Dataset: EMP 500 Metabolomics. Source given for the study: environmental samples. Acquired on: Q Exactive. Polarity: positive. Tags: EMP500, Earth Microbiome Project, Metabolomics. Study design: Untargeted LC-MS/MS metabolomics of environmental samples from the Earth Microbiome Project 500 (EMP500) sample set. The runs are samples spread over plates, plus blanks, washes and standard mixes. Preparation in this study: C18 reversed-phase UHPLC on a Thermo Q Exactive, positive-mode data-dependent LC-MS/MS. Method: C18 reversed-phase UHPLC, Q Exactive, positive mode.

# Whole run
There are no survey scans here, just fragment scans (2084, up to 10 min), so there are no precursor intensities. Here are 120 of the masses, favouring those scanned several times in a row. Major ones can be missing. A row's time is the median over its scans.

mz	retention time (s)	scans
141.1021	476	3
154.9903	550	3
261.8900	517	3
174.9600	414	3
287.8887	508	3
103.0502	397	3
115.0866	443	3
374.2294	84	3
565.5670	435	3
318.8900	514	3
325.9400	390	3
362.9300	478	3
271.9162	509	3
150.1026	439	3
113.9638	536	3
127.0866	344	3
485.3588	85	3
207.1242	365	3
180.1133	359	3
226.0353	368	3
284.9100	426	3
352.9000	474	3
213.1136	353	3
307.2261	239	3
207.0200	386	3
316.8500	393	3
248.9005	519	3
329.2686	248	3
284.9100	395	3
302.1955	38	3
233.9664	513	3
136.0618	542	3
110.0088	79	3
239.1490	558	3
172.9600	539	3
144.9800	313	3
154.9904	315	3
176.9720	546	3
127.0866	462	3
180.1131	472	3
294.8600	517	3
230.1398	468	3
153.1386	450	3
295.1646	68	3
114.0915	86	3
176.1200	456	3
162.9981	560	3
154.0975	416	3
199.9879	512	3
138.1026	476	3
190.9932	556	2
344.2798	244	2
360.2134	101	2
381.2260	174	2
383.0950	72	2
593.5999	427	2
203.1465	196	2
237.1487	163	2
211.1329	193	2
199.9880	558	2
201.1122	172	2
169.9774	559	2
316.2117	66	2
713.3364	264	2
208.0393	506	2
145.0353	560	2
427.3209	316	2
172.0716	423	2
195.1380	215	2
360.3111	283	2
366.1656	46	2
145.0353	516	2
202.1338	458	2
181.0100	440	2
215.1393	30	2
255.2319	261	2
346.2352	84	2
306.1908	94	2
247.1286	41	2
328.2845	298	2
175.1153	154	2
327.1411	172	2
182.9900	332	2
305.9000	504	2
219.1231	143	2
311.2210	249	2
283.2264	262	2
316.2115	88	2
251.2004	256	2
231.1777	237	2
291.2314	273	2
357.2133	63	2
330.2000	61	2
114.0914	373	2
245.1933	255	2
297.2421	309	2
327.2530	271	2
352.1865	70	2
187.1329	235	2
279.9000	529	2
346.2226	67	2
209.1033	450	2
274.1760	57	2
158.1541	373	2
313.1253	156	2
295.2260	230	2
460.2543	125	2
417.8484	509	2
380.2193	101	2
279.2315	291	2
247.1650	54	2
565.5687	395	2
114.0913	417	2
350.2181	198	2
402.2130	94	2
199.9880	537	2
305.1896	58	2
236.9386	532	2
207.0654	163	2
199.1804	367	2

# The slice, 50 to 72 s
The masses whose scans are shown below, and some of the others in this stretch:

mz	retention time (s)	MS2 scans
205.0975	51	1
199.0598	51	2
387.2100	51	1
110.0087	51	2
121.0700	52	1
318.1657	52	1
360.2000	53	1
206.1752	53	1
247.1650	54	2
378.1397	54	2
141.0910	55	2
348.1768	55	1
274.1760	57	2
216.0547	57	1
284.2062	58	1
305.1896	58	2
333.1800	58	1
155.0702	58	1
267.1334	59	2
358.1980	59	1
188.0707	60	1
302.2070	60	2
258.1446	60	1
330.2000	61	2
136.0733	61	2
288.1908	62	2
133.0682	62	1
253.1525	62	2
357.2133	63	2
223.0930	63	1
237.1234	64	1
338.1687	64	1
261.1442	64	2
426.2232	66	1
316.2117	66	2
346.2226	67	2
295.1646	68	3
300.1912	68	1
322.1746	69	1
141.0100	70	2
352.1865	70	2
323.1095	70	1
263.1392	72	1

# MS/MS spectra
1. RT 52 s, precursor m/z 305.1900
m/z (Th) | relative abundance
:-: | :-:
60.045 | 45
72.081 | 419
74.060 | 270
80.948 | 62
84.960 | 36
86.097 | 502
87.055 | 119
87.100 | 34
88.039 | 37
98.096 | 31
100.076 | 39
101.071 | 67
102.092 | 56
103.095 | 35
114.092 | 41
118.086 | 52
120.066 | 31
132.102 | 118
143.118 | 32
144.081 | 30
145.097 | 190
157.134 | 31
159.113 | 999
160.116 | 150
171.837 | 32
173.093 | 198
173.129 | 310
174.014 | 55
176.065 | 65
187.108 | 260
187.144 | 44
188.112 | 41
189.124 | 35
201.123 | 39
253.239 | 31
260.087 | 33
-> Small ions: 145.097 C6H13N2O2+, 118.086 C5H12NO2+, 101.071 C4H9N2O+, 87.055 C3H7N2O+, 86.097 C5H12N+, 74.060 C3H8NO+, 72.081 C4H10N+. Possible markers: 86.097 (leucine or isoleucine immonium). Candidate ion formulas, none certain: C14H29N2O3S+, score 0.16. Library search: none.

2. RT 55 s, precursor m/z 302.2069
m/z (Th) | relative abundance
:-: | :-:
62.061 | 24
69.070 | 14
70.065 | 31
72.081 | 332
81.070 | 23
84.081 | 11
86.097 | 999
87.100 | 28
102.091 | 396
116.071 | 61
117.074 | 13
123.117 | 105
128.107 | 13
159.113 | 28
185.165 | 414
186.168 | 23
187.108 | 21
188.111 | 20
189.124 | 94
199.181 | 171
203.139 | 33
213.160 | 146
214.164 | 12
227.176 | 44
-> [M+H]+ of C14H27N3O4; a weak lead is Ile-Val-Ala, CCC(C)C(N)C(=O)NC(C(=O)NC(C)C(=O)O)C(C)C or something close to it. (p = 0.50).
Peaks:
m/z 72.081 C4H10N+
m/z 86.097 C5H12N+
m/z 102.091 C5H12NO+
m/z 116.071 C5H10NO2+
m/z 123.117 C9H15+
m/z 185.165 C10H21N2O+
m/z 189.124 C8H17N2O3+
m/z 199.181 C11H23N2O+
m/z 213.160 C11H21N2O2+ loss of C3H7NO2
m/z 227.176 C12H23N2O2+ loss of C2H5NO2
Structure candidates for C14H27N3O4 [M+H]+, most likely first:
Ile-Val-Ala, CCC(C)C(N)C(=O)NC(C(=O)NC(C)C(=O)O)C(C)C: 24%
Val-Ile-Ala, CCC(C)C(NC(=O)C(N)C(C)C)C(=O)NC(C)C(=O)O: 4%
Leu-Val-Ala, CC(C)CC(N)C(=O)NC(C(=O)NC(C)C(=O)O)C(C)C: 3%
not listed: 69%

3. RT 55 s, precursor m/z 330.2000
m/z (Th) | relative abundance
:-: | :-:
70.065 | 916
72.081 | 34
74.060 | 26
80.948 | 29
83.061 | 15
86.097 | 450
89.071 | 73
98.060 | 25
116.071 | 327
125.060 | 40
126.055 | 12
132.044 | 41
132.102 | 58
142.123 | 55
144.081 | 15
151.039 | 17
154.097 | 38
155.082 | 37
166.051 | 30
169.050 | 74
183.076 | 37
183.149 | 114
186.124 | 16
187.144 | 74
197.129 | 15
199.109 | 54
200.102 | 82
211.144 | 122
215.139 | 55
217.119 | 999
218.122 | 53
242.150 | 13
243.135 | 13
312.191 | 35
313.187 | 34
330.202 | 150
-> C15H28N3O5+; most likely C15H27N3O5 as [M+H]+. No structure assigned. (p = 0.72).
Peaks:
m/z 70.065 C4H8N+
m/z 86.097 C5H12N+
m/z 89.071 C3H9N2O+
m/z 116.071 C5H10NO2+
m/z 132.044 C8H6NO+
m/z 132.102 C6H14NO2+
m/z 142.123 C8H16NO+
m/z 169.050 C8H9O4+
m/z 183.149 C10H19N2O+
m/z 187.144 C9H19N2O2+
m/z 199.109 C9H15N2O3+
m/z 200.102 C8H14N3O3+
m/z 211.144 C11H19N2O2+
m/z 215.139 C10H19N2O3+
m/z 217.119 C9H17N2O4+
m/z 330.202 precursor
Structure candidates for C15H27N3O5 [M+H]+, most likely first:
Ile-Pro-Thr, CCC(C)C(N)C(=O)N1CCCC1C(=O)NC(C(=O)O)C(C)O: 7%
Leu-Pro-Thr, CC(C)CC(N)C(=O)N1CCCC1C(=O)NC(C(=O)O)C(C)O: 3%
not listed: 90%

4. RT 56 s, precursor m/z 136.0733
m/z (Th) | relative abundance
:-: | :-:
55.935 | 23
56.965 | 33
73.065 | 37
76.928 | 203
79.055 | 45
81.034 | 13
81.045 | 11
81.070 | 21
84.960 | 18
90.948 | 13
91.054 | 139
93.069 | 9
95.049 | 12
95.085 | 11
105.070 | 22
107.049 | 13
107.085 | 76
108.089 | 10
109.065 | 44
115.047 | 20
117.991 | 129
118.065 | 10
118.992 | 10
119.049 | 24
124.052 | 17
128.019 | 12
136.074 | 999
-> The ion is C6H11NNaO+. This ion alone may not settle the call.

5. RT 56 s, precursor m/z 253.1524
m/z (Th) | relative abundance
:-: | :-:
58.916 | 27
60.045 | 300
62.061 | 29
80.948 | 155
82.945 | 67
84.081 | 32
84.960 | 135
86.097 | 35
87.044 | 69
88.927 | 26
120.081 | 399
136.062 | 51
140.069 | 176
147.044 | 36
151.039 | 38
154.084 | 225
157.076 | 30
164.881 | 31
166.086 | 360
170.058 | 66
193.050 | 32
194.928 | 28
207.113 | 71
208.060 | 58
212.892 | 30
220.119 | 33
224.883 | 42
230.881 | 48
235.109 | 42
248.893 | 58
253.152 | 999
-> C11H22N2NaO3+; most likely C11H22N2O3 as [M+Na]+. No structure assigned. (p = 0.86). Likely class: Carboxylic acids and derivatives. This ion alone may not settle the call.
Peaks:
m/z 60.045 C2H6NO+
m/z 62.061 C2H8NO+
m/z 84.081 C5H10N+
m/z 86.097 C5H12N+
m/z 87.044 C4H7O2+
m/z 120.081 C8H10N+
m/z 140.069 C5H11NNaO2+
m/z 154.084 C6H13NNaO2+ loss of C5H9NO
m/z 166.086 C9H12NO2+
m/z 253.152 precursor

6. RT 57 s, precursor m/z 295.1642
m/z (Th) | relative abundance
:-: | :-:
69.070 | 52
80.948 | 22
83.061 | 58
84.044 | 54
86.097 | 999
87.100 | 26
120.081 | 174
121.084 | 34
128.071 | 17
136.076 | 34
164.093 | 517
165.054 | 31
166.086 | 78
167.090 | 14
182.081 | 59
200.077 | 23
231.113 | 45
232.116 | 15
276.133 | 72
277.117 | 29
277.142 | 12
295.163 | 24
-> C15H23N2O4+; most likely C15H22N2O4 as [M+H]+. No structure assigned. (p = 0.97).
Peaks:
m/z 69.070 C5H9+
m/z 83.061 C4H7N2+
m/z 84.044 C4H6NO+
m/z 86.097 C5H12N+
m/z 120.081 C8H10N+
m/z 166.086 C9H12NO2+
m/z 182.081 C9H12NO3+
m/z 231.113 C13H15N2O2+
m/z 295.163 precursor
Structure candidates for C15H22N2O4 [M+H]+, most likely first:
Ile-Tyr, CCC(C)C(N)C(=O)NC(Cc1ccc(O)cc1)C(=O)O: 27%
H-Leu-Tyr-OH, CC(C)CC(N)C(=O)NC(Cc1ccc(O)cc1)C(=O)O: 11%
not listed: 62%

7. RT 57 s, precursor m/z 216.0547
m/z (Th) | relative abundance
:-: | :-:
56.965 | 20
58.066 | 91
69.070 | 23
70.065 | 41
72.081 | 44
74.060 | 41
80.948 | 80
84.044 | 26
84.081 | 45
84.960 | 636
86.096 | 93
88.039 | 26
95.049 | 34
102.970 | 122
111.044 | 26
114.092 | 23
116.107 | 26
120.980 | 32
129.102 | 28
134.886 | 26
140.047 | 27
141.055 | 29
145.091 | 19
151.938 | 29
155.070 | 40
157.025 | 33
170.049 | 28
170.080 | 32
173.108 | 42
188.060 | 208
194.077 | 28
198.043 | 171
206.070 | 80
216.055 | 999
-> Reads as calcium adduct ion (CaC8H13N2ONa+). (p = 0.62)

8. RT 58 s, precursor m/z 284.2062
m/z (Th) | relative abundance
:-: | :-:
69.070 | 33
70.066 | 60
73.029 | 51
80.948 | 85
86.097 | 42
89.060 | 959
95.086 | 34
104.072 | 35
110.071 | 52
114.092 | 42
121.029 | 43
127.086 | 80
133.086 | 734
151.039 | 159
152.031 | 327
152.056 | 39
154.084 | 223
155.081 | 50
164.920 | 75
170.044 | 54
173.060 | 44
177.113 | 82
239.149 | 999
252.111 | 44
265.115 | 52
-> C12H30NO6+; most likely C12H26O6 as [M+NH4]+. No structure assigned. (p = 0.87). Likely class: Organooxygen compounds.
Peaks:
m/z 73.029 C3H5O2+
m/z 89.060 C4H9O2+
m/z 133.086 C6H13O3+
m/z 239.149 C10H23O6+ loss of C2H7N
Structure candidates for C12H26O6 [M+NH4]+, most likely first:
3,6,9,12,15-Pentaoxaheptadecan-1-ol, CCOCCOCCOCCOCCOCCO: 53%
not listed: 47%

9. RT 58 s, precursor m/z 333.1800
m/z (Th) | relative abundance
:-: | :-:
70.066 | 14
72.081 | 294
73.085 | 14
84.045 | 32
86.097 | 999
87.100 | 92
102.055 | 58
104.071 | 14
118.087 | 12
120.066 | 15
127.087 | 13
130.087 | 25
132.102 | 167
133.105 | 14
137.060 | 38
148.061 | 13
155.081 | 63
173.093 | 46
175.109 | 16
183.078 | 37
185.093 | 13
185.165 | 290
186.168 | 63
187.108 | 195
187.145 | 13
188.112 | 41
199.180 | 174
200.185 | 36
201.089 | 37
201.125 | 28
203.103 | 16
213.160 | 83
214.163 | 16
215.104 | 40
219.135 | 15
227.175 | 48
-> Small ions: 102.055 C4H8NO2+, 86.097 C5H12N+, 72.081 C4H10N+. Possible markers: 86.097 (leucine or isoleucine immonium). Candidate ion formulas, none certain: C18H25N2O4+, score 0.22. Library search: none.

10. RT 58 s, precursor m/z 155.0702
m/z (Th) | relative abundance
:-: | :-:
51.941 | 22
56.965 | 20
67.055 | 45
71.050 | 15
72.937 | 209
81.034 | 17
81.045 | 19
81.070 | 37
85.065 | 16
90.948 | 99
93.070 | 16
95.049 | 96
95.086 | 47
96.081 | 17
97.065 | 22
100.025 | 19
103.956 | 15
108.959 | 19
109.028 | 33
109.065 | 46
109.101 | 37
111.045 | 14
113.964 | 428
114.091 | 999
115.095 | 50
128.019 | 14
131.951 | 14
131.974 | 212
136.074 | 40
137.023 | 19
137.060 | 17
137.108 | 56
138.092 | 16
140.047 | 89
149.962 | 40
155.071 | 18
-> Ion formula probably C8H11O3+. Possibly formed in the source. Much of the strong signal is not assigned to this ion.

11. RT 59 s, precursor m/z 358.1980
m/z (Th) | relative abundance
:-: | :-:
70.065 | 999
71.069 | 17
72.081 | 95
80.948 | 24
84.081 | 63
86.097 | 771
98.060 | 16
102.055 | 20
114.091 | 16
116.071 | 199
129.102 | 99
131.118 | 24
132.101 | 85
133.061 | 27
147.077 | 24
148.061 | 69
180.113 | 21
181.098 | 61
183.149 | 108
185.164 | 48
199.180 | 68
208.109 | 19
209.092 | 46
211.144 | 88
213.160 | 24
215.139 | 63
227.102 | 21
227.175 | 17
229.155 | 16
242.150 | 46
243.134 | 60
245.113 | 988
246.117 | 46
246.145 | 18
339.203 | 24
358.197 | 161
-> [M+H]+ of C16H27N3O6; a weak lead is Ile-Pro-Glu, CCC(C)C(N)C(=O)N1CCCC1C(=O)NC(CCC(=O)O)C(=O)O or something close to it. (p = 0.50).
Peaks:
m/z 70.065 C4H8N+
m/z 72.081 C4H10N+
m/z 84.081 C5H10N+
m/z 86.097 C5H12N+
m/z 116.071 C5H10NO2+
m/z 129.102 C6H13N2O+
m/z 132.101 C6H14NO2+
m/z 148.061 C5H10NO4+
m/z 181.098 C9H13N2O2+
m/z 183.149 C10H19N2O+
m/z 185.164 C10H21N2O+
m/z 199.180 C11H23N2O+
m/z 209.092 C10H13N2O3+
m/z 211.144 C11H19N2O2+
m/z 215.139 C10H19N2O3+
m/z 242.150 C11H20N3O3+
m/z 243.134 C11H19N2O4+
m/z 245.113 C10H17N2O5+
m/z 358.197 precursor

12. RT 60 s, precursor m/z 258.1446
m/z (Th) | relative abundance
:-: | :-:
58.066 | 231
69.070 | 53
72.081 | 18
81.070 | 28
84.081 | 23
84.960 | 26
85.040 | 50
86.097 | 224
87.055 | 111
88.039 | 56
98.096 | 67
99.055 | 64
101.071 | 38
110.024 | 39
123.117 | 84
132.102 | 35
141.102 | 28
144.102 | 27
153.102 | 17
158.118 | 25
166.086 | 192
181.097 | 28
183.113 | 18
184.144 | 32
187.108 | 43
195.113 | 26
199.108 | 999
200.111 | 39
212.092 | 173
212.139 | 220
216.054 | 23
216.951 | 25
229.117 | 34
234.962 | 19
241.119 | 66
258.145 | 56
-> C11H20N3O4+; most likely C11H19N3O4 as [M+H]+. No structure assigned. (p = 0.84). Likely class: Carboxylic acids and derivatives.
Peaks:
m/z 58.066 C3H8N+
m/z 69.070 C5H9+
m/z 85.040 C3H5N2O+
m/z 86.097 C5H12N+
m/z 87.055 C3H7N2O+
m/z 88.039 C3H6NO2+
m/z 98.096 C6H12N+
m/z 99.055 C4H7N2O+
m/z 123.117 C9H15+
m/z 166.086 C9H12NO2+ loss of C2H8N2O2
m/z 187.108 C8H15N2O3+ loss of C3H5NO
m/z 199.108 C9H15N2O3+ loss of C2H5NO
m/z 212.092 C10H14NO4+ loss of CH6N2
m/z 212.139 C10H18N3O2+ loss of CH2O2
m/z 241.119 C11H17N2O4+ loss of NH3
m/z 258.145 precursor

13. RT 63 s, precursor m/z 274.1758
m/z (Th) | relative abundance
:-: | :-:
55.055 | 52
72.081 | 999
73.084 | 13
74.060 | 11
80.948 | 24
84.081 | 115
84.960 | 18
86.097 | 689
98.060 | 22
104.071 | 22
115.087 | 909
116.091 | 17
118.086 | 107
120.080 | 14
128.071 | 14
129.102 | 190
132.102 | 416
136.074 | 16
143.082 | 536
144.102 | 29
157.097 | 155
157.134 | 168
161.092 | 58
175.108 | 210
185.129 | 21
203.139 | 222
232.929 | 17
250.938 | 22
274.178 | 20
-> C12H24N3O4+; most likely C12H23N3O4 as [M+H]+. No structure assigned. (p = 0.99).
Peaks:
m/z 55.055 C4H7+
m/z 72.081 C4H10N+
m/z 84.081 C5H10N+
m/z 86.097 C5H12N+
m/z 115.087 C5H11N2O+
m/z 118.086 C5H12NO2+
m/z 129.102 C6H13N2O+
m/z 132.102 C6H14NO2+
m/z 143.082 C6H11N2O2+
m/z 157.097 C7H13N2O2+
m/z 157.134 C8H17N2O+
m/z 161.092 C6H13N2O3+
m/z 175.108 C7H15N2O3+ loss of C5H9NO
m/z 203.139 C9H19N2O3+ loss of C3H5NO
m/z 274.178 precursor

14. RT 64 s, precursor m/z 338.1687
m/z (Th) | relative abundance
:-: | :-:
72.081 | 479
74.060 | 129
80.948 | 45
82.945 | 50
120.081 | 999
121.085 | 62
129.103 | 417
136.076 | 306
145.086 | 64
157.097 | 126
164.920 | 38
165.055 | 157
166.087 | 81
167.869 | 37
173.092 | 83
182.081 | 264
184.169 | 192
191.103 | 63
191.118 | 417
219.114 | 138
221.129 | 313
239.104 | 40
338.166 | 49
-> C16H24N3O5+; most likely C16H23N3O5 as [M+H]+. No structure assigned. (p = 0.98).
Peaks:
m/z 72.081 C4H10N+
m/z 74.060 C3H8NO+
m/z 120.081 C8H10N+
m/z 129.103 C6H13N2O+
m/z 136.076 C8H10NO+
m/z 145.086 C7H13O3+
m/z 157.097 C7H13N2O2+
m/z 165.055 C9H9O3+
m/z 166.087 C9H12NO2+
m/z 173.092 C7H13N2O3+
m/z 182.081 C9H12NO3+
m/z 191.103 C7H15N2O4+
m/z 191.118 C11H15N2O+
m/z 219.114 C12H15N2O2+
m/z 221.129 C12H17N2O2+
m/z 239.104 C11H15N2O4+ loss of C5H9NO
Structure candidates for C16H23N3O5 [M+H]+, most likely first:
Gly-Val-Tyr, CC(C)C(NC(=O)CN)C(=O)NC(Cc1ccc(O)cc1)C(=O)O: 8%
Val-Gly-Tyr, CC(C)C(N)C(=O)NCC(=O)NC(Cc1ccc(O)cc1)C(=O)O: 6%
not listed: 86%

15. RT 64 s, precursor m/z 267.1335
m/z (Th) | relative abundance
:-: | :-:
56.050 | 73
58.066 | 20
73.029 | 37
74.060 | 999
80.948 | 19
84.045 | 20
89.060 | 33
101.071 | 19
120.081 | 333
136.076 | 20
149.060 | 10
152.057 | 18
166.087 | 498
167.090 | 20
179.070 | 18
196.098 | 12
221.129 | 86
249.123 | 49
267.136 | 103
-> C13H18N2O4, seen as [M+H]+. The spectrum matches H-Thr-Phe-OH, CC(O)C(N)C(=O)NC(Cc1ccccc1)C(=O)O (MSI level 2). Class: Organic acids and derivatives / Carboxylic acids and derivatives.
Peaks:
m/z 56.050 C3H6N+
m/z 58.066 C3H8N+
m/z 73.029 C3H5O2+
m/z 74.060 C3H8NO+
m/z 84.045 C4H6NO+
m/z 101.071 C4H9N2O+
m/z 120.081 C8H10N+ phenylalanine immonium
m/z 136.076 C8H10NO+
m/z 149.060 C9H9O2+
m/z 166.087 C9H12NO2+
m/z 221.129 C12H17N2O2+ loss of CH2O2
m/z 249.123 C13H17N2O3+ loss of H2O
m/z 267.136 precursor

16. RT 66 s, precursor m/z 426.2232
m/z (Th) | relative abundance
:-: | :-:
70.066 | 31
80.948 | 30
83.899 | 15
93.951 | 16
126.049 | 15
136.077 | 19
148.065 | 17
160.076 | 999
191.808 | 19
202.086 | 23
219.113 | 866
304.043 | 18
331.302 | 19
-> Candidate ion formulas, none certain: C20H32N3O7+, score 0.18. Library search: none.

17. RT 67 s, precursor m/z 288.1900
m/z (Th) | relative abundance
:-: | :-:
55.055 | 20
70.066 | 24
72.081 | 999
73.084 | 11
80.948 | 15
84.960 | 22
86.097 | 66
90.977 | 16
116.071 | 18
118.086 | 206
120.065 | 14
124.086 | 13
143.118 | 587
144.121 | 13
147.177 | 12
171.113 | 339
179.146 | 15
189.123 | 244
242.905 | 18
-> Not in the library, but it fragments like ValylIsoleucine (CCC(C)C(NC(=O)C(N)C(C)C)C(=O)O) offset by +57.0215 = +C2H3NO. That gives C13H25N3O4 ([M+H]+). The link is tentative.
Peaks:
m/z 55.055 C4H7+
m/z 70.066 C4H8N+
m/z 72.081 C4H10N+
m/z 86.097 C5H12N+
m/z 116.071 C5H10NO2+
m/z 143.118 C7H15N2O+
m/z 189.123 C8H17N2O3+ loss of C5H9NO

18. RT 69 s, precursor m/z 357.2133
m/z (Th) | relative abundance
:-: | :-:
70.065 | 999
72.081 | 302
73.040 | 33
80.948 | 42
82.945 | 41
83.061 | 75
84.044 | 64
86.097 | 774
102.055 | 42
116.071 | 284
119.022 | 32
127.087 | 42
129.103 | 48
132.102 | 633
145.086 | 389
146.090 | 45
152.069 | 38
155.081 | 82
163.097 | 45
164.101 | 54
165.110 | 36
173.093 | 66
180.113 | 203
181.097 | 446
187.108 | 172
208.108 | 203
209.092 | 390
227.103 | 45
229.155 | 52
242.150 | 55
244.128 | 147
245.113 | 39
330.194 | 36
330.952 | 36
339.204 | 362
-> C16H29N4O5+; most likely C16H28N4O5 as [M+H]+. No structure assigned. (p = 0.97).
Peaks:
m/z 70.065 C4H8N+
m/z 72.081 C4H10N+
m/z 83.061 C4H7N2+
m/z 84.044 C4H6NO+
m/z 86.097 C5H12N+
m/z 102.055 C4H8NO2+
m/z 116.071 C5H10NO2+
m/z 127.087 C6H11N2O+
m/z 129.103 C6H13N2O+
m/z 132.102 C6H14NO2+
m/z 145.086 C7H13O3+
m/z 155.081 C7H11N2O2+
m/z 163.097 C7H15O4+
m/z 173.093 C7H13N2O3+
m/z 180.113 C9H14N3O+
m/z 181.097 C9H13N2O2+
m/z 187.108 C8H15N2O3+
m/z 208.108 C10H14N3O2+
m/z 209.092 C10H13N2O3+
m/z 227.103 C10H15N2O4+
m/z 229.155 C11H21N2O3+
m/z 242.150 C11H20N3O3+
m/z 244.128 C10H18N3O4+
m/z 339.204 C16H27N4O4+ loss of H2O

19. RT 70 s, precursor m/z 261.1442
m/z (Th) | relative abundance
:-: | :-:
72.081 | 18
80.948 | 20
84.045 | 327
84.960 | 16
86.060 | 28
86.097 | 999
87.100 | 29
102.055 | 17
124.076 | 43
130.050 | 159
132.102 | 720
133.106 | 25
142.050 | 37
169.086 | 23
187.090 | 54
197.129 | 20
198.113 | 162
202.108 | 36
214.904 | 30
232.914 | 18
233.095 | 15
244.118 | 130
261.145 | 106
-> Neutral formula C11H20N2O5 ([M+H]+); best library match gamma-Glutamylleucine, SMILES CC(C)CC(NC(=O)CCC(N)C(=O)O)C(=O)O. Regioisomers cannot be ruled out by MS2.
Peaks:
m/z 84.045 C4H6NO+
m/z 86.060 C4H8NO+
m/z 86.097 C5H12N+
m/z 102.055 C4H8NO2+
m/z 130.050 C5H8NO3+
m/z 132.102 C6H14NO2+
m/z 142.050 C6H8NO3+
m/z 169.086 C9H13O3+ loss of C2H8N2O2
m/z 198.113 C10H16NO3+ loss of CH5NO2
m/z 244.118 C11H18NO5+ loss of NH3
m/z 261.145 precursor

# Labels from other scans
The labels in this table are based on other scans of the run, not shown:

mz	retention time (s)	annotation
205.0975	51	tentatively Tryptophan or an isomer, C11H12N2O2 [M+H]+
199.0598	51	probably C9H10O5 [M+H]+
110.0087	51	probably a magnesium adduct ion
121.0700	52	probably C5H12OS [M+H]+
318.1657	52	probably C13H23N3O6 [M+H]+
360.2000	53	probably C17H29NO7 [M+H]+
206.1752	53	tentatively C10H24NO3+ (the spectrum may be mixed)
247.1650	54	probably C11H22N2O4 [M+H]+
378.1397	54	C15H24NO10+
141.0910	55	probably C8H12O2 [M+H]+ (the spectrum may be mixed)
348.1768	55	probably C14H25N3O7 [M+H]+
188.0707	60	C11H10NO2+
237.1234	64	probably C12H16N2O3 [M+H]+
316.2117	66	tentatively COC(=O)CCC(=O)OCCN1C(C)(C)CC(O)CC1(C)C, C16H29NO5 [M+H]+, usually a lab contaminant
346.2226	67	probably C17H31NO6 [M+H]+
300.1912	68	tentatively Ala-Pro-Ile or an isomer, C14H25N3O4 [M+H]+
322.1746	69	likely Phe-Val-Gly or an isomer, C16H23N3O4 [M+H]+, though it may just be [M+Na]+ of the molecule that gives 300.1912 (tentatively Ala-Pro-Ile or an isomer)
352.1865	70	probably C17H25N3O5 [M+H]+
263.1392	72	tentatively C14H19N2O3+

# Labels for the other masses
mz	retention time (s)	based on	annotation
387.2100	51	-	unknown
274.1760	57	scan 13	probably C12H23N3O4 [M+H]+
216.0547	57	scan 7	probably a calcium adduct ion
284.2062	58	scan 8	probably C12H26O6 [M+NH4]+
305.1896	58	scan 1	unknown
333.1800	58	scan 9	unknown
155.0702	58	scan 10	tentatively C8H11O3+ (the spectrum may be mixed)
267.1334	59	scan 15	putatively H-Thr-Phe-OH, C13H18N2O4 [M+H]+
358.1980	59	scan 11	tentatively Ile-Pro-Glu or an isomer, C16H27N3O6 [M+H]+
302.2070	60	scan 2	tentatively Ile-Val-Ala or an isomer, C14H27N3O4 [M+H]+
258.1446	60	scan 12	probably C11H19N3O4 [M+H]+
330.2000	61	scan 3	probably C15H27N3O5 [M+H]+
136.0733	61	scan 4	probably C6H11NNaO+
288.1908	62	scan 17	probably C13H25N3O4 [M+H]+
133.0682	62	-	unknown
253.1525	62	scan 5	probably C11H22N2O3 [M+Na]+
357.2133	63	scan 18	probably C16H28N4O5 [M+H]+
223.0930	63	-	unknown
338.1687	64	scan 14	probably C16H23N3O5 [M+H]+
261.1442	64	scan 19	putatively gamma-Glutamylleucine or an isomer, C11H20N2O5 [M+H]+
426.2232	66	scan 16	unknown
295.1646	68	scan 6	probably C15H22N2O4 [M+H]+
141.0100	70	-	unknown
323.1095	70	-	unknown